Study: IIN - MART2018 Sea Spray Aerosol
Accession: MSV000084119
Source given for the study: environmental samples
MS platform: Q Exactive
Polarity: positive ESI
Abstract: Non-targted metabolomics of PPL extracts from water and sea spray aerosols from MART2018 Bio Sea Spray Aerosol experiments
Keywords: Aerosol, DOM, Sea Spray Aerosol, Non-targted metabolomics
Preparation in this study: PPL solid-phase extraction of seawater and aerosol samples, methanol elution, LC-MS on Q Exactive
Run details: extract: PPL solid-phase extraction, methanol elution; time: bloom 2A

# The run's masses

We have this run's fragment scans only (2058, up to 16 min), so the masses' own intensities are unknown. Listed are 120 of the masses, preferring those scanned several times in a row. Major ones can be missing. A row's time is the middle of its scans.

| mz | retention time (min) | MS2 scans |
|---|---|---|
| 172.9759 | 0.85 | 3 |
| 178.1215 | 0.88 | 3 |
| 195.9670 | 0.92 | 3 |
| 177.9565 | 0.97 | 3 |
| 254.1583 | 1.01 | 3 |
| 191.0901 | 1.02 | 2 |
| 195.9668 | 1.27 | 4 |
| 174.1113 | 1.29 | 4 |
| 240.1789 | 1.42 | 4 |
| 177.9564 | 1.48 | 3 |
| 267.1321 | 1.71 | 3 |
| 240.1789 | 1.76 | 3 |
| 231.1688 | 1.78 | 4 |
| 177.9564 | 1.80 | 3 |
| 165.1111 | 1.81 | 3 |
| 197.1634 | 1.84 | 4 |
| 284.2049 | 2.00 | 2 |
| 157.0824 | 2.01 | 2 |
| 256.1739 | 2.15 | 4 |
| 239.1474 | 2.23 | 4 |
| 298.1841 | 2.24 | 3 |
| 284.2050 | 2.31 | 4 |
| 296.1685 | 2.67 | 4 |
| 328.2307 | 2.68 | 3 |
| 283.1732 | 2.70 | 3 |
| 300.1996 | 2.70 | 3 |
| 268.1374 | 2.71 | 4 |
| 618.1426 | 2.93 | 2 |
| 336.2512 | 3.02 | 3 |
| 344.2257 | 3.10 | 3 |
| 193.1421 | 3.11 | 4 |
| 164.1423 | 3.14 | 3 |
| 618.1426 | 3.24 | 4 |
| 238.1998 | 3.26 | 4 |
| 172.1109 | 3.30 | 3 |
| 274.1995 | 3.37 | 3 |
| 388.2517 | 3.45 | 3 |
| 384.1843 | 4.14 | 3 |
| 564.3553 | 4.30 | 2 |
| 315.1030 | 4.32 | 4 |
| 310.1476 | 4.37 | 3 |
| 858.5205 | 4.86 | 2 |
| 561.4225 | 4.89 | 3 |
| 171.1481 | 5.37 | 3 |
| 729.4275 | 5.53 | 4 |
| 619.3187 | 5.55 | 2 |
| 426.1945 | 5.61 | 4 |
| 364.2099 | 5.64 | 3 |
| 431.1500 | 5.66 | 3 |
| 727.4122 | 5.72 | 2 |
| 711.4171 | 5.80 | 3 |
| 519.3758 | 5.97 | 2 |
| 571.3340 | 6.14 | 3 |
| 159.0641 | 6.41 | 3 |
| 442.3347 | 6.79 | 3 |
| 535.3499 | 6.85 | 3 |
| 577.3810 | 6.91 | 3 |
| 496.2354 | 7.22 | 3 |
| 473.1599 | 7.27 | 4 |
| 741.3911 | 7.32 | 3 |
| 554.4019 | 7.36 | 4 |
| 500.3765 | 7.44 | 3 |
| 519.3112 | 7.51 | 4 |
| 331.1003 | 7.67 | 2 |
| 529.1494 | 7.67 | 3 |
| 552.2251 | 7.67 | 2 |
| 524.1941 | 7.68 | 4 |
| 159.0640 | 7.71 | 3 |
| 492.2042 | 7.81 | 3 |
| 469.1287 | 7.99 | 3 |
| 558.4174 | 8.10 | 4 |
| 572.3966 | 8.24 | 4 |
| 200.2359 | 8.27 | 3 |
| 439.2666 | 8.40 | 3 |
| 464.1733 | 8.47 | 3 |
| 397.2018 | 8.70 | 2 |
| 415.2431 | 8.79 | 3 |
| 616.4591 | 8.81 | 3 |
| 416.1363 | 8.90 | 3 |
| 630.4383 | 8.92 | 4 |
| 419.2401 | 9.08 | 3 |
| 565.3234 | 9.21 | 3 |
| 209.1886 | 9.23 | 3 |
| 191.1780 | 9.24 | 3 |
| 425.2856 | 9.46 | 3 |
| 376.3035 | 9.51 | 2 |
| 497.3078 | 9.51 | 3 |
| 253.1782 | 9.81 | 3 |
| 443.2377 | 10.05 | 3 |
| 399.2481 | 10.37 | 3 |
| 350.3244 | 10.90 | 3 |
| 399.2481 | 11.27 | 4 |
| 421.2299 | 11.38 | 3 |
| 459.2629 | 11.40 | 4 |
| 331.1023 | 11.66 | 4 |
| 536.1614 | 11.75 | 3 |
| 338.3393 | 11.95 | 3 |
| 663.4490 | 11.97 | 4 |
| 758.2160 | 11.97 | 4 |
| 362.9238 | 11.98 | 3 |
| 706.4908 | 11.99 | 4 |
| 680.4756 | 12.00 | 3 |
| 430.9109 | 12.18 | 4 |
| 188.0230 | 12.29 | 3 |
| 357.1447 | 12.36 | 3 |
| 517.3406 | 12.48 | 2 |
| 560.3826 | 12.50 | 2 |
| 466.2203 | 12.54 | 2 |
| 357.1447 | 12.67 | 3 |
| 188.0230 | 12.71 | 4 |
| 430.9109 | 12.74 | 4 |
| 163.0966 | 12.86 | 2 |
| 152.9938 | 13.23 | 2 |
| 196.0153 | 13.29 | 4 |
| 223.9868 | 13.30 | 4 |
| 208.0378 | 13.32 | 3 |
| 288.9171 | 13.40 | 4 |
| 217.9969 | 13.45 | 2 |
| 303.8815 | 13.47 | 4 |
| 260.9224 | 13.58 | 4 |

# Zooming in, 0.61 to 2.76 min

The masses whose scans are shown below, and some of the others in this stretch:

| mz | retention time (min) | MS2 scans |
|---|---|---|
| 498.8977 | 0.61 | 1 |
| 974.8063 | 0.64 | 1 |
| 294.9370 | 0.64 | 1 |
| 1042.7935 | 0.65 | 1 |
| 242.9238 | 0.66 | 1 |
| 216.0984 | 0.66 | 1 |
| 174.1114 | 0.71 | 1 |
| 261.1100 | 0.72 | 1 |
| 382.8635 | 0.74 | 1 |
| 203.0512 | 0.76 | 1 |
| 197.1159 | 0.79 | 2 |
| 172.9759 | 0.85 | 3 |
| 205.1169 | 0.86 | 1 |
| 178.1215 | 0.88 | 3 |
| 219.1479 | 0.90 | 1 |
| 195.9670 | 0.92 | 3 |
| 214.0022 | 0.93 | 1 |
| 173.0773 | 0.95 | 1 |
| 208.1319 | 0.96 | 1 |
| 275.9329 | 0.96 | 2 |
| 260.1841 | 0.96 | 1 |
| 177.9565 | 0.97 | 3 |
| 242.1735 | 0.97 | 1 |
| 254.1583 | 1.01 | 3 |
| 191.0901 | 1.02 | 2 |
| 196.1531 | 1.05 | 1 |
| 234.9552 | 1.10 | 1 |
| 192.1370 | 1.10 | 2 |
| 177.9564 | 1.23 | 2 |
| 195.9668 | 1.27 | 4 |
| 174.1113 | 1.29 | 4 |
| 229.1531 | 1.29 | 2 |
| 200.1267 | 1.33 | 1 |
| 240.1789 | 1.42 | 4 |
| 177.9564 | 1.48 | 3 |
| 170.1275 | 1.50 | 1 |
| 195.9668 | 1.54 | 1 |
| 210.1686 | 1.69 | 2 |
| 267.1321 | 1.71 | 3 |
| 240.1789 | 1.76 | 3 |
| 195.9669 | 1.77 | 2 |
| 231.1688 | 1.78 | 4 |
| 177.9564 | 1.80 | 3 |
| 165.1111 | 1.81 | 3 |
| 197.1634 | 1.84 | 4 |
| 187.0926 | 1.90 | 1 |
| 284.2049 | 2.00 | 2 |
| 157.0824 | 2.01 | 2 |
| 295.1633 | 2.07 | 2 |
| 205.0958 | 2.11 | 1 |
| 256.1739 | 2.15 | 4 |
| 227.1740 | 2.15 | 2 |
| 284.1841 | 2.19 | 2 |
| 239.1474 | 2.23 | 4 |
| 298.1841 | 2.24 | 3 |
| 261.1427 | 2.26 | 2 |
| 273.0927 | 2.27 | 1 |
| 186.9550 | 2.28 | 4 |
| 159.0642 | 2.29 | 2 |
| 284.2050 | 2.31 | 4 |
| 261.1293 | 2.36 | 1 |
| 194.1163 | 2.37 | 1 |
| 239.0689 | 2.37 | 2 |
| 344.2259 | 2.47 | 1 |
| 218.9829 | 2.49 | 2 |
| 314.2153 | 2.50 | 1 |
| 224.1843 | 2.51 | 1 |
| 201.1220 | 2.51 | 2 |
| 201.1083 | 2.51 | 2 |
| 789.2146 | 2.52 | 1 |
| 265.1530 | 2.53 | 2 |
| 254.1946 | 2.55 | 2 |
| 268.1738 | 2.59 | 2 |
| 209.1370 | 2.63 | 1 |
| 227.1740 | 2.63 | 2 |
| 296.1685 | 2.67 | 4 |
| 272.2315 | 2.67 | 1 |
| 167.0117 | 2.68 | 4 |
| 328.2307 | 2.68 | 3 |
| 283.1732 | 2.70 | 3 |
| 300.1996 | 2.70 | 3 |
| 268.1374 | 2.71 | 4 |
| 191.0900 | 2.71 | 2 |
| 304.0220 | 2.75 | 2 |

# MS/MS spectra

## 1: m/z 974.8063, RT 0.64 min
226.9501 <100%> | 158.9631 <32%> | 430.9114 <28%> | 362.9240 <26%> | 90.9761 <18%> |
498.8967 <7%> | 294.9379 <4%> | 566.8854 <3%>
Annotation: Likely salt cluster ion: C14H10O24F6Na13+. Estimated probability 0.88.

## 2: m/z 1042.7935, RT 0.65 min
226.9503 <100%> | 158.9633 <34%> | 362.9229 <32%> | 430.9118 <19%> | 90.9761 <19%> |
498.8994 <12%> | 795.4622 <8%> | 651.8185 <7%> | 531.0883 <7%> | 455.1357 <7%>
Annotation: Reads as salt cluster ion. Estimated probability 0.90.

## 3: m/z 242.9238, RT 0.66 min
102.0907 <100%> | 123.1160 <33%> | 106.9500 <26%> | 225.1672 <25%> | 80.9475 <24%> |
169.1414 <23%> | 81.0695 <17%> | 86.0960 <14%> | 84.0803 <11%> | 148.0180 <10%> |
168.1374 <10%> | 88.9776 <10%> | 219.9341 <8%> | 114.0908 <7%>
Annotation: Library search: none. Formula: undetermined.

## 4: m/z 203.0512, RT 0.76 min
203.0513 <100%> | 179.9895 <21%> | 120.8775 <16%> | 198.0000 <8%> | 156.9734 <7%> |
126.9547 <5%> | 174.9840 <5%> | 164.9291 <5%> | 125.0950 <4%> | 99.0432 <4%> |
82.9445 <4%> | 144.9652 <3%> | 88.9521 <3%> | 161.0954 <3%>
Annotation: Best ion formula, uncertain: C6H12NaO6+. This scan alone may not settle the call.

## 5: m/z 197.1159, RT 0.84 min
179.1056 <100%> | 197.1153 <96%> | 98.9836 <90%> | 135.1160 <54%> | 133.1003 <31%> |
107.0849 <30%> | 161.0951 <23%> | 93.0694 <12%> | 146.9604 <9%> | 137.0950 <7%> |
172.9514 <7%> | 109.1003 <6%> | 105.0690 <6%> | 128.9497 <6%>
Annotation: [M+H]+ of C11H16O3; probably Loliolide, CC1(C)CC(O)CC2(C)OC(=O)C=C12 or a near isomer. Estimated probability 0.78. Likely class: Benzofurans.
Fragment ions:
  197.1153 precursor
  179.1056 C11H15O2+ (loss of H2O)
  161.0951 C11H13O+ (loss of 2 H2O)
  137.0950 C9H13O+ (loss of C2H4O2)
  135.1160 C10H15+ (loss of CH2O3)
  133.1003 C10H13+ (loss of CH2O2 + H2O)
  109.1003 C8H13+ (loss of C3H4O3)
  107.0849 C8H11+ (loss of C3H6O3)
  105.0690 C8H9+ (loss of C3H8O3)
  93.0694 C7H9+
Possible structures for C11H16O3 [M+H]+ (probability):
  Loliolide, CC1(C)CC(O)CC2(C)OC(=O)C=C12 0.41
  not listed 0.59

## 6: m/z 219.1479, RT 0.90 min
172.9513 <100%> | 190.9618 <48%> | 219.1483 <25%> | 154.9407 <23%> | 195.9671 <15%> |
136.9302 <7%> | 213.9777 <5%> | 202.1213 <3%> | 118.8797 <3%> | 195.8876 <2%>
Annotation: Ion formula C13H19N2O+; adduct and structure open. Another ion of the same compound would help confirm this. Some main peaks are unassigned, so the spectrum may be mixed.

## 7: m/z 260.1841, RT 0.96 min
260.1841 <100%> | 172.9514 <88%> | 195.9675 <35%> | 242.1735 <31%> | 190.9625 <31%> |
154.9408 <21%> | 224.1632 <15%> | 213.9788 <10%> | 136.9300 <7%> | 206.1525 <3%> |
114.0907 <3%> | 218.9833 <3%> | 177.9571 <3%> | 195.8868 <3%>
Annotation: Best ion formula, uncertain: C13H26NO4+. Another ion of the same compound would help confirm this. Some main peaks are unassigned, so the spectrum may be mixed.

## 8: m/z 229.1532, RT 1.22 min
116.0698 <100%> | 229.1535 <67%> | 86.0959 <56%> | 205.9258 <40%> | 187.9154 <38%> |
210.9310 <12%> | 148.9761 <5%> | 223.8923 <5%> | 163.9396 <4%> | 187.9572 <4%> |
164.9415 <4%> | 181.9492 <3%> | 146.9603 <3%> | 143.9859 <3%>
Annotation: Likely formula C11H20N2O3 ([M+H]+, ion C11H21N2O3+). Estimated probability 0.93. Likely class: Carboxylic acids and derivatives. This scan alone may not settle the call.
Fragment ions:
  229.1535 precursor
  116.0698 C5H10NO2+
  86.0959 C5H12N+
Possible structures for C11H20N2O3 [M+H]+ (probability):
  H-Ile-Pro-OH, CCC(C)C(N)C(=O)N1CCCC1C(=O)O 0.17
  Leucylproline, CC(C)CC(N)C(=O)N1CCCC1C(=O)O 0.13
  not listed 0.70

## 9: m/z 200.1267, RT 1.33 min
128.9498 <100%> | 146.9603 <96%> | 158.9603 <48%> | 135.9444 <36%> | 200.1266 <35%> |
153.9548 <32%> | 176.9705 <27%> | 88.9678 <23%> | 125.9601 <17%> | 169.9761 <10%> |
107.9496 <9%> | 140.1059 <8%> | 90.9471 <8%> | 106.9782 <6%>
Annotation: Reads as inorganic or metal-containing ion. Estimated probability 0.80.

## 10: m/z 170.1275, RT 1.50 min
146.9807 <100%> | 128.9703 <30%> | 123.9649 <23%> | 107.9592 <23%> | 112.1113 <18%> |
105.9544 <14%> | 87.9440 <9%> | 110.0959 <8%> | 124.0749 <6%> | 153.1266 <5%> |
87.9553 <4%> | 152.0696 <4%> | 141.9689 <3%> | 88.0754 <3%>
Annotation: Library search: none. Formula: undetermined. Low-mass fragments fit 153.1266 C10H17O+, 124.0749 C7H10NO+, 112.1113 C7H14N+, 110.0959 C7H12N+.

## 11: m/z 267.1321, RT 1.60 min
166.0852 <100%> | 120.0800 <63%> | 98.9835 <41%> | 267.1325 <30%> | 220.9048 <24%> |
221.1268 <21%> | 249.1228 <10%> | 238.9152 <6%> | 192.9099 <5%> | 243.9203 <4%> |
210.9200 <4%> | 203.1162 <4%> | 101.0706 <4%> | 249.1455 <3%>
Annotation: [M+H]+ of C13H18N2O4; probably H-Thr-Phe-OH, CC(O)C(N)C(=O)NC(Cc1ccccc1)C(=O)O or a near isomer. Estimated probability 0.82. Likely class: Carboxylic acids and derivatives.
Fragment ions:
  267.1325 precursor
  221.1268 C12H17N2O2+ (loss of CH2O2)
  166.0852 C9H12NO2+
  120.0800 C8H10N+

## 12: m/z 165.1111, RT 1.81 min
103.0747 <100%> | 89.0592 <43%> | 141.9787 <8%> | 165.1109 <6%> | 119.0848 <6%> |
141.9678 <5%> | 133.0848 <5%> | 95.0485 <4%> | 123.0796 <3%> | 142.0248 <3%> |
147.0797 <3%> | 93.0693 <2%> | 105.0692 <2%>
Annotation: [M+H]+ of C7H16O4, probably Triethylene glycol monomethyl ether, COCCOCCOCCO. Estimated probability 0.72. Likely class: Organooxygen compounds.
Fragment ions:
  165.1109 precursor
  133.0848 C6H13O3+ (loss of CH4O)
  103.0747 C5H11O2+ from *CCOCCOC
  89.0592 C4H9O2+ (loss of C3H8O2)
Possible structures for C7H16O4 [M+H]+ (probability):
  Triethylene glycol monomethyl ether, COCCOCCOCCO 0.72
  1-[1-(1-methoxyethoxy)ethoxy]ethanol, COC(C)OC(C)OC(C)O 0.04
  not listed 0.24

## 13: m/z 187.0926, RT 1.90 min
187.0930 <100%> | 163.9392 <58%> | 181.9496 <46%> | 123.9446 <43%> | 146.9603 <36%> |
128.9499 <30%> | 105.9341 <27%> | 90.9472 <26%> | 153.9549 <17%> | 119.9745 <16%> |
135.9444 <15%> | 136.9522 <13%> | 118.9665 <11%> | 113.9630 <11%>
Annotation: Ion formula C7H16NaO4+; adduct and structure open. Another ion of the same compound would help confirm this. Some main peaks are unassigned, so the spectrum may be mixed.

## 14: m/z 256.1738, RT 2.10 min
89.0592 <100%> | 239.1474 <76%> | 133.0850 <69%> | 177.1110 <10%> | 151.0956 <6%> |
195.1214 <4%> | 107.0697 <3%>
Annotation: [M+NH4]+ of C10H22O6. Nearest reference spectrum pentaethylene glycol, OCCOCCOCCOCCOCCO; the fit is partial, so an isomer is as likely.
Fragment ions:
  239.1474 C10H23O6+ (loss of NH3)
  177.1110 C8H17O4+
  133.0850 C6H13O3+
  89.0592 C4H9O2+

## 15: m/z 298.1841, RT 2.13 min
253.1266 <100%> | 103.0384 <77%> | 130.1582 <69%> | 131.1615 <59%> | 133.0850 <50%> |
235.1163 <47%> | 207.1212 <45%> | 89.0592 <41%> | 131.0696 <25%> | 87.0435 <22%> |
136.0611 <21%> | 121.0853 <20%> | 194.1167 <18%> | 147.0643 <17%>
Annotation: Best ion formula, uncertain: C12H28NO7+. Estimated probability 0.81.
Fragment ions:
  253.1266 C10H21O7+ (loss of C2H7N)
  235.1163 C10H19O6+
  207.1212 C9H19O5+ (loss of C3H9NO2)
  194.1167 C11H16NO2+
  147.0643 C6H11O4+
  133.0850 C6H13O3+
  131.0696 C6H11O3+
  121.0853 C5H13O3+
  103.0384 C4H7O3+
  89.0592 C4H9O2+
  87.0435 C4H7O2+

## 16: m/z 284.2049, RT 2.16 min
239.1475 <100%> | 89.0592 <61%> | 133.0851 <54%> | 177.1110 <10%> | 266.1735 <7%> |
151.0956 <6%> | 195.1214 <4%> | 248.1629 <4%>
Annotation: [M+NH4]+ of C12H26O6; best candidate, uncertain: 3,6,9,12,15-Pentaoxaheptadecan-1-ol, CCOCCOCCOCCOCCOCCO. Estimated probability 0.55. Likely class: Organooxygen compounds.
Fragment ions:
  239.1475 C10H23O6+ (loss of C2H7N)
  195.1214 C8H19O5+ (loss of C4H11NO)
  151.0956 C6H15O4+
  133.0851 C6H13O3+
  89.0592 C4H9O2+
Possible structures for C12H26O6 [M+NH4]+ (probability):
  3,6,9,12,15-Pentaoxaheptadecan-1-ol, CCOCCOCCOCCOCCOCCO 0.55
  not listed 0.45

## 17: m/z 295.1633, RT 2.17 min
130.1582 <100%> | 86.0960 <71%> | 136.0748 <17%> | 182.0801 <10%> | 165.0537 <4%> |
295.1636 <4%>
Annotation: Ion formula C15H23N2O4+; adduct and structure open.

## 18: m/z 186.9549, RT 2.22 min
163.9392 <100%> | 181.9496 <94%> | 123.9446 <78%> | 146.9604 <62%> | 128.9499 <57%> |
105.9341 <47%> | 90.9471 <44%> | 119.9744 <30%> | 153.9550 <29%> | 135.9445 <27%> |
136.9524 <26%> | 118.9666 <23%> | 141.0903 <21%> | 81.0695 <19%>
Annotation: Reads as inorganic or metal-containing ion. Estimated probability 0.80.

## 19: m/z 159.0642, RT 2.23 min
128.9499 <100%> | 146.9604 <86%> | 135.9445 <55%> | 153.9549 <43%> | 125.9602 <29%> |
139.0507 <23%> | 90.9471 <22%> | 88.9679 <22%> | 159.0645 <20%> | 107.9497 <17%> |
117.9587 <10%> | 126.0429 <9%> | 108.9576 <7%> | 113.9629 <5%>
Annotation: Reads as inorganic or metal-containing ion. Estimated probability 0.80.

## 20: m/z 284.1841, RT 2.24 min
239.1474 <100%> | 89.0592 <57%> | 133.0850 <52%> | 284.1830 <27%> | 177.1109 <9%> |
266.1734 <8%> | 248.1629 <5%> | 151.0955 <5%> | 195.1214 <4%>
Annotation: Best ion formula, uncertain: C15H26NO4+. This spectrum alone may not be enough to confirm it. Estimated probability 0.83.
Fragment ions:
  284.1830 precursor
  266.1734 C15H24NO3+ (loss of H2O)
  248.1629 C15H22NO2+ (loss of 2 H2O)
  151.0955 C6H15O4+

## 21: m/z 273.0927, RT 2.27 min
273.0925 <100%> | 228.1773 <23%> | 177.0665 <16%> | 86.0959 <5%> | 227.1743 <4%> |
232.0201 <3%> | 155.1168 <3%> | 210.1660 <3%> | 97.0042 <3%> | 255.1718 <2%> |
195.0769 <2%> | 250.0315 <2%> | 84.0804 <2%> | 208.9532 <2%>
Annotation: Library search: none. Formula: undetermined.

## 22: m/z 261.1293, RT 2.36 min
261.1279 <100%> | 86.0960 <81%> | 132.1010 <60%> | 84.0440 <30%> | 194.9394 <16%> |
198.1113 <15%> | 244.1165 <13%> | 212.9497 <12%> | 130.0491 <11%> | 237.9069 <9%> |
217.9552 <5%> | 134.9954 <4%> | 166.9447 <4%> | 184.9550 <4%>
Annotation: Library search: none. Formula: undetermined.

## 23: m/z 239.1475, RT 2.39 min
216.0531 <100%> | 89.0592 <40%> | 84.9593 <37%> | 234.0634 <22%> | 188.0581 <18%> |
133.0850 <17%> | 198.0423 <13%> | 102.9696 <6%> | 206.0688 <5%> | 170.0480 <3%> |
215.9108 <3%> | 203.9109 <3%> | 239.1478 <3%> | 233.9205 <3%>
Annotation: This mass peaks at the same time as that of scan 14, and the two masses fit one molecule, C10H22O6, as [M+NH4]+ there and [M+H]+ here. That would make the ion C10H23O6+.

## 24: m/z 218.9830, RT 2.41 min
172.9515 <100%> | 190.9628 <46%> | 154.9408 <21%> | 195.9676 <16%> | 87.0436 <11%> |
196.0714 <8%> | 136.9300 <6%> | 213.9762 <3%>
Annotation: Reads as inorganic or metal-containing ion. Estimated probability 0.80.

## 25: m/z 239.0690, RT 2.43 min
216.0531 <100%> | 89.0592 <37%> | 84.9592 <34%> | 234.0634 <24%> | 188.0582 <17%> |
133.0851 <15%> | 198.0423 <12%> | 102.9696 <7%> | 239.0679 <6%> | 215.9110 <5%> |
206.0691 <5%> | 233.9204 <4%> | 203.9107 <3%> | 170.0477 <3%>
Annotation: Likely calcium adduct ion: CaC9H15N2O3+. Estimated probability 0.63.

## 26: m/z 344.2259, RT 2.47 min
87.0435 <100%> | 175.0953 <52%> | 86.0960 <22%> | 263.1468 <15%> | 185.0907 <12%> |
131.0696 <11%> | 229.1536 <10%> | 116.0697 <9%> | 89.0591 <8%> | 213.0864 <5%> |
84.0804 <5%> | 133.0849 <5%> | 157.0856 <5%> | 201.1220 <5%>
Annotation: Ion formula C14H34NO8+; adduct and structure open. Estimated probability 0.93. Likely class: Organooxygen compounds. This scan alone may not settle the call.
Fragment ions:
  263.1468 C12H23O6+
  175.0953 C8H15O4+
  157.0856 C8H13O3+
  133.0849 C6H13O3+
  131.0696 C6H11O3+
  89.0591 C4H9O2+
  87.0435 C4H7O2+

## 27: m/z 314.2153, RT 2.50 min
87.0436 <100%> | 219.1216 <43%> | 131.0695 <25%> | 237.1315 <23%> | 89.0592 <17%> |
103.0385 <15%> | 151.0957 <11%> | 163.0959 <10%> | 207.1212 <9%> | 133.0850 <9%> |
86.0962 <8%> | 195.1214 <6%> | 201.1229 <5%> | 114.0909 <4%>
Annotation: Best ion formula, uncertain: C13H32NO7+. This spectrum alone may not be enough to confirm it. Estimated probability 0.68.
Fragment ions:
  237.1315 C10H21O6+
  219.1216 C10H19O5+
  195.1214 C8H19O5+
  163.0959 C7H15O4+
  151.0957 C6H15O4+
  133.0850 C6H13O3+
  131.0695 C6H11O3+
  103.0385 C4H7O3+
  89.0592 C4H9O2+
  87.0436 C4H7O2+
Possible structures for C13H28O7 [M+NH4]+ (probability):
  hexaethylene glycol monomethyl ether, COCCOCCOCCOCCOCCOCCO 0.21
  OCCCOCCOCCOCCOCCOCCO 0.04
  not listed 0.75

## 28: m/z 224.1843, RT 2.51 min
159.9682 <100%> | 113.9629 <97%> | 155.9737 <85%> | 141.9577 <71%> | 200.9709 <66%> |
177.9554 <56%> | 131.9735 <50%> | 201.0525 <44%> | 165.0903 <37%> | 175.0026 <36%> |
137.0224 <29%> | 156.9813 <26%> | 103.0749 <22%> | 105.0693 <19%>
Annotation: Best ion formula, uncertain: C10H26NO4+. This spectrum alone may not be enough to confirm it. Some main peaks are unassigned, so the spectrum may be mixed.

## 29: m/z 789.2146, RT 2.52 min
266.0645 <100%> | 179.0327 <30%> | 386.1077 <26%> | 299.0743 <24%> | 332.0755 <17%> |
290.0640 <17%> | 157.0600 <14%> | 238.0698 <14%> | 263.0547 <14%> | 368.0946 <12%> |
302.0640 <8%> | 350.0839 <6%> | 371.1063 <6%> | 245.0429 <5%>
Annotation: Likely formula C32H40N2O21 ([M+H]+, ion C32H41N2O21+). Estimated probability 0.79.
Fragment ions:
  371.1063 C15H19N2O9+
  368.0946 C16H18NO9+
  350.0839 C16H16NO8+
  302.0640 C15H12NO6+
  299.0743 C13H15O8+
  290.0640 C14H12NO6+
  266.0645 C12H12NO6+
  245.0429 C13H9O5+
  238.0698 C11H12NO5+
  179.0327 C9H7O4+
  157.0600 C6H9N2O3+
Possible structures for C32H40N2O21 [M+H]+ (probability):
  O=C(NC(COC(=O)C(CO)NC(=O)c1cc(C2OC(CO)C(O)C(O)C2O)cc(O)c1O)C(=O)O)c1cc(C2OC(CO)C(O)C(O)C2O)cc(O)c1O 0.47
  not listed 0.53

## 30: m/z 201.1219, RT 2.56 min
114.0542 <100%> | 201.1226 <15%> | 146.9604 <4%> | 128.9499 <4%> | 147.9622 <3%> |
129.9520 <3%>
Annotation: [M+H]+ of C9H16N2O3; best candidate, uncertain: dimorpholin-4-ylmethanone, O=C(N1CCOCC1)N1CCOCC1. Estimated probability 0.60.
Fragment ions:
  201.1226 precursor
  114.0542 C5H8NO2+ (loss of C4H9NO)
Possible structures for C9H16N2O3 [M+H]+ (probability):
  dimorpholin-4-ylmethanone, O=C(N1CCOCC1)N1CCOCC1 0.60
  not listed 0.40

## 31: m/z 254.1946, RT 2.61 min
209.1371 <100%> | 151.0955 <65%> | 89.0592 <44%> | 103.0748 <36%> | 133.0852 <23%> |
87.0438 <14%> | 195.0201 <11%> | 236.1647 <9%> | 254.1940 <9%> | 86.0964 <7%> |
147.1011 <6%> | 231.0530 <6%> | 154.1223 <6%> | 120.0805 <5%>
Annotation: Best ion formula, uncertain: C11H28NO5+. Estimated probability 0.69.
Fragment ions:
  254.1940 precursor
  209.1371 C9H21O5+ (loss of C2H7N)
  154.1223 C9H16NO+
  151.0955 C6H15O4+
  133.0852 C6H13O3+
  103.0748 C5H11O2+
  89.0592 C4H9O2+
  87.0438 C4H7O2+

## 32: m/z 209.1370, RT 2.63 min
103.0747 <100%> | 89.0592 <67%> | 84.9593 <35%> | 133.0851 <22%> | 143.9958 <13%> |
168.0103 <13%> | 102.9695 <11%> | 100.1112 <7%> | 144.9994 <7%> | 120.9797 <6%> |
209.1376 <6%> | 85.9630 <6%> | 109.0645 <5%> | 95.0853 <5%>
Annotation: [M+H]+ of C9H20O5, probably COCCOCCOCCOCCO. Estimated probability 0.77. Likely class: Organooxygen compounds.
Fragment ions:
  209.1376 precursor
  133.0851 C6H13O3+ (loss of C3H8O2)
  109.0645 C7H9O+
  103.0747 C5H11O2+ from *CCOCCOC
  95.0853 C7H11+
  89.0592 C4H9O2+
Possible structures for C9H20O5 [M+H]+ (probability):
  COCCOCCOCCOCCO 0.77
  not listed 0.23

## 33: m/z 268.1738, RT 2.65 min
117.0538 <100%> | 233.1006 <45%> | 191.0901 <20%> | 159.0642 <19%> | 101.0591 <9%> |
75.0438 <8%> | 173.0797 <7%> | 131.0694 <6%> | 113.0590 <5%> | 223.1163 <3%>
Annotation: Likely formula C11H22O6 ([M+NH4]+, ion C11H26NO6+). Estimated probability 0.77.
Fragment ions:
  191.0901 C8H15O5+
  173.0797 C8H13O4+
  131.0694 C6H11O3+
  117.0538 C5H9O3+
  113.0590 C6H9O2+
  101.0591 C5H9O2+
  75.0438 C3H7O2+

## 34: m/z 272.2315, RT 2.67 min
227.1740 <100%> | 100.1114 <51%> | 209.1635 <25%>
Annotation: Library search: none. Tentative formulas, best first: C14H30N3O2+, score 0.82. The first would be C14H29N3O2 as [M+H]+. If C14H30N3O2+: assigned product ions: 227.1740 C12H23N2O2+, 209.1635 C12H21N2O+, 100.1114 C6H14N+. Losses from the precursor: C2H7N to 227.1740.

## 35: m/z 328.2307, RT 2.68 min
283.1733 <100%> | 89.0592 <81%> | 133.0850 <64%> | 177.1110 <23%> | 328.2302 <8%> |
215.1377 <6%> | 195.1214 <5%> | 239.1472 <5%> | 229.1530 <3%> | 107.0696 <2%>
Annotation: [M+NH4]+ of C14H30O7; best candidate, uncertain: CCOCCOCCOCCOCCOCCOCCO. Estimated probability 0.63. Likely class: Organooxygen compounds.
Fragment ions:
  328.2302 precursor
  283.1733 C12H27O7+ (loss of C2H7N)
  239.1472 C10H23O6+ (loss of C4H11NO)
  195.1214 C8H19O5+
  177.1110 C8H17O4+
  133.0850 C6H13O3+
  89.0592 C4H9O2+
Possible structures for C14H30O7 [M+NH4]+ (probability):
  CCOCCOCCOCCOCCOCCOCCO 0.63
  not listed 0.37

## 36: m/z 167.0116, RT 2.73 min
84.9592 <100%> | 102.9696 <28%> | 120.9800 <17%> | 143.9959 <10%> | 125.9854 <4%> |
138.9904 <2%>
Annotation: Reads as inorganic or metal-containing ion. Estimated probability 0.80.

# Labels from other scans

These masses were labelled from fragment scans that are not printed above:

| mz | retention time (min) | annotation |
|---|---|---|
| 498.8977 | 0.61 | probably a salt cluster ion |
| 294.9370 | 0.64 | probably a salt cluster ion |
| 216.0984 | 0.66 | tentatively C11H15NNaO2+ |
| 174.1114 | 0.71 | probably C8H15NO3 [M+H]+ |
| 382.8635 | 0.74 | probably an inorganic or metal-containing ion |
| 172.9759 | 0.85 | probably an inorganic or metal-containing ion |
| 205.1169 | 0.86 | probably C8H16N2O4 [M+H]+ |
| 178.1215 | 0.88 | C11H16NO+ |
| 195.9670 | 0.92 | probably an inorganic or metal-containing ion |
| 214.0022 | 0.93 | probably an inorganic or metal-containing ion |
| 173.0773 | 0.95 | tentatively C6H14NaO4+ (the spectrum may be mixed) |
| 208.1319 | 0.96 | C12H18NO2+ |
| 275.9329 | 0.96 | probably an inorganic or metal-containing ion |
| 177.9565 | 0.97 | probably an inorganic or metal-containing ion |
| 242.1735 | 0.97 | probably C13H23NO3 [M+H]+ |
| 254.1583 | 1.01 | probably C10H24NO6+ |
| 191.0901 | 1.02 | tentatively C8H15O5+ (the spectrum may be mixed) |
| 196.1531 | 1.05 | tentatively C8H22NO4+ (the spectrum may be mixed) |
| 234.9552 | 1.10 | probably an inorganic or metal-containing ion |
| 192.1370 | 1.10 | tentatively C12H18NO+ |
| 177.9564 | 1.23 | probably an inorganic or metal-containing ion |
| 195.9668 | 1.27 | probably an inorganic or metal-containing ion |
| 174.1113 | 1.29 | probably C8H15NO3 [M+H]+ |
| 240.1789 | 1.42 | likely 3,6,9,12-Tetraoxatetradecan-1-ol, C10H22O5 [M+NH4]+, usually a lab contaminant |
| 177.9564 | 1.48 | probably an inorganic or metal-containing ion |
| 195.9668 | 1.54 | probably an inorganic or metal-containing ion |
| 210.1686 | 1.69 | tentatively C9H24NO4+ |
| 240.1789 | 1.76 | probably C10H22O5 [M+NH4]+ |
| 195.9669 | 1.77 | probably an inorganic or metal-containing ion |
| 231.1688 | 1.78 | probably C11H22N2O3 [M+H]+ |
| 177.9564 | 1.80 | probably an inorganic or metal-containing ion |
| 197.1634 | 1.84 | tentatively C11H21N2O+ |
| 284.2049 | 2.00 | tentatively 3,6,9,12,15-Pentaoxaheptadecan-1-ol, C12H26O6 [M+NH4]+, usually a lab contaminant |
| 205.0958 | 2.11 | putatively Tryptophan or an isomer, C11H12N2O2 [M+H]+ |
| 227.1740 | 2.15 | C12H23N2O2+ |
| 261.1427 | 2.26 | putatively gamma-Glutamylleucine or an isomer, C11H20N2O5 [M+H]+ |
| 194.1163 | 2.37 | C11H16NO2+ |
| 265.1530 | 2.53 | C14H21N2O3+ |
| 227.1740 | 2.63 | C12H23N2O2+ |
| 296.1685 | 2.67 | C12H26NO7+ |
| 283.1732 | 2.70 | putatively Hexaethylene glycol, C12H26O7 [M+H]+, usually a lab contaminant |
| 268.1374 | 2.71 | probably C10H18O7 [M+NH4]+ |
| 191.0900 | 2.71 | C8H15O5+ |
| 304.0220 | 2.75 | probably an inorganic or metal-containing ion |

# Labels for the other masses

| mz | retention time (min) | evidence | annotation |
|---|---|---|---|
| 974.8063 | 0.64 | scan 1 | probably a salt cluster ion |
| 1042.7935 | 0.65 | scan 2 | probably a salt cluster ion |
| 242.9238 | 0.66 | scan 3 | not assigned |
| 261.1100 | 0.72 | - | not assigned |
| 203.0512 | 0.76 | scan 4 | tentatively C6H12NaO6+ |
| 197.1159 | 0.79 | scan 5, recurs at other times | likely Loliolide or an isomer, C11H16O3 [M+H]+ (perhaps background, or a peak's tail) |
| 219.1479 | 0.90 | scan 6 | probably C13H19N2O+ (the spectrum may be mixed) |
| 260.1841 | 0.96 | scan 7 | tentatively C13H26NO4+ (the spectrum may be mixed) |
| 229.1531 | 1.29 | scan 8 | probably C11H20N2O3 [M+H]+ |
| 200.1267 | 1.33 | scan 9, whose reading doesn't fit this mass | not assigned |
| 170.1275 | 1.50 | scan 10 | not assigned |
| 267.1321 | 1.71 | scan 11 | likely H-Thr-Phe-OH or an isomer, C13H18N2O4 [M+H]+ |
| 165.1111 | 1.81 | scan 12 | likely Triethylene glycol monomethyl ether, C7H16O4 [M+H]+, usually a lab contaminant |
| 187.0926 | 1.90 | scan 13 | probably C7H16NaO4+ (the spectrum may be mixed) |
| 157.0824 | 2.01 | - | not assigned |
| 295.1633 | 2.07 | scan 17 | probably C15H23N2O4+ |
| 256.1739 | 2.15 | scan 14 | tentatively pentaethylene glycol or an isomer, C10H22O6 [M+NH4]+, usually a lab contaminant |
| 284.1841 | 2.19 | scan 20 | tentatively C15H26NO4+ |
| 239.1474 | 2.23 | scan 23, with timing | probably [M+H]+ of the molecule that gives 256.1739 (tentatively pentaethylene glycol or an isomer), usually a lab contaminant |
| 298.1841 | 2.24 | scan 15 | tentatively C12H28NO7+ |
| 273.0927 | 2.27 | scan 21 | not assigned |
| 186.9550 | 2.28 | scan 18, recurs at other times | probably an inorganic or metal-containing ion (perhaps background, or a peak's tail) |
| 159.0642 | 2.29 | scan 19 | probably an inorganic or metal-containing ion |
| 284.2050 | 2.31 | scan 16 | tentatively 3,6,9,12,15-Pentaoxaheptadecan-1-ol, C12H26O6 [M+NH4]+, usually a lab contaminant |
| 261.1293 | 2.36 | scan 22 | not assigned |
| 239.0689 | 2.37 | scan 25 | probably a calcium adduct ion |
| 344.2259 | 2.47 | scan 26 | probably C14H34NO8+ |
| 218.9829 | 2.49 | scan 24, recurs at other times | probably an inorganic or metal-containing ion (perhaps background, or a peak's tail) |
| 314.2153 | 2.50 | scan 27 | tentatively C13H32NO7+ |
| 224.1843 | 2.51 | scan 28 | tentatively C10H26NO4+ (the spectrum may be mixed) |
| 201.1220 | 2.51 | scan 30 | tentatively dimorpholin-4-ylmethanone, C9H16N2O3 [M+H]+, usually a lab contaminant |
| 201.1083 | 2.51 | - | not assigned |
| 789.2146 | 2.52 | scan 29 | probably C32H40N2O21 [M+H]+ |
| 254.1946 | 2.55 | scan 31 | tentatively C11H28NO5+ |
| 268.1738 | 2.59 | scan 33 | probably C11H22O6 [M+NH4]+ |
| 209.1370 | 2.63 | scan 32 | likely COCCOCCOCCOCCO, C9H20O5 [M+H]+, usually a lab contaminant |
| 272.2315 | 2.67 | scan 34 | not assigned |
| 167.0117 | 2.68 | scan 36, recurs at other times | probably an inorganic or metal-containing ion (perhaps background, or a peak's tail) |
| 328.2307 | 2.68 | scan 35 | tentatively CCOCCOCCOCCOCCOCCOCCO, C14H30O7 [M+NH4]+, usually a lab contaminant |
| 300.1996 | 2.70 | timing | probably [M+NH4]+ of the molecule that gives 283.1732 (putatively Hexaethylene glycol), usually a lab contaminant |

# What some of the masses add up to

- At 2.15 min, 2 masses probably come from one molecule, tentatively pentaethylene glycol or an isomer (C10H22O6), usually a lab contaminant: 256.1739 [M+NH4]+ and 239.1474 [M+H]+.
- At 2.70 min, 2 masses probably come from one molecule, putatively Hexaethylene glycol (C12H26O7), usually a lab contaminant: 283.1732 [M+H]+ and 300.1996 [M+NH4]+.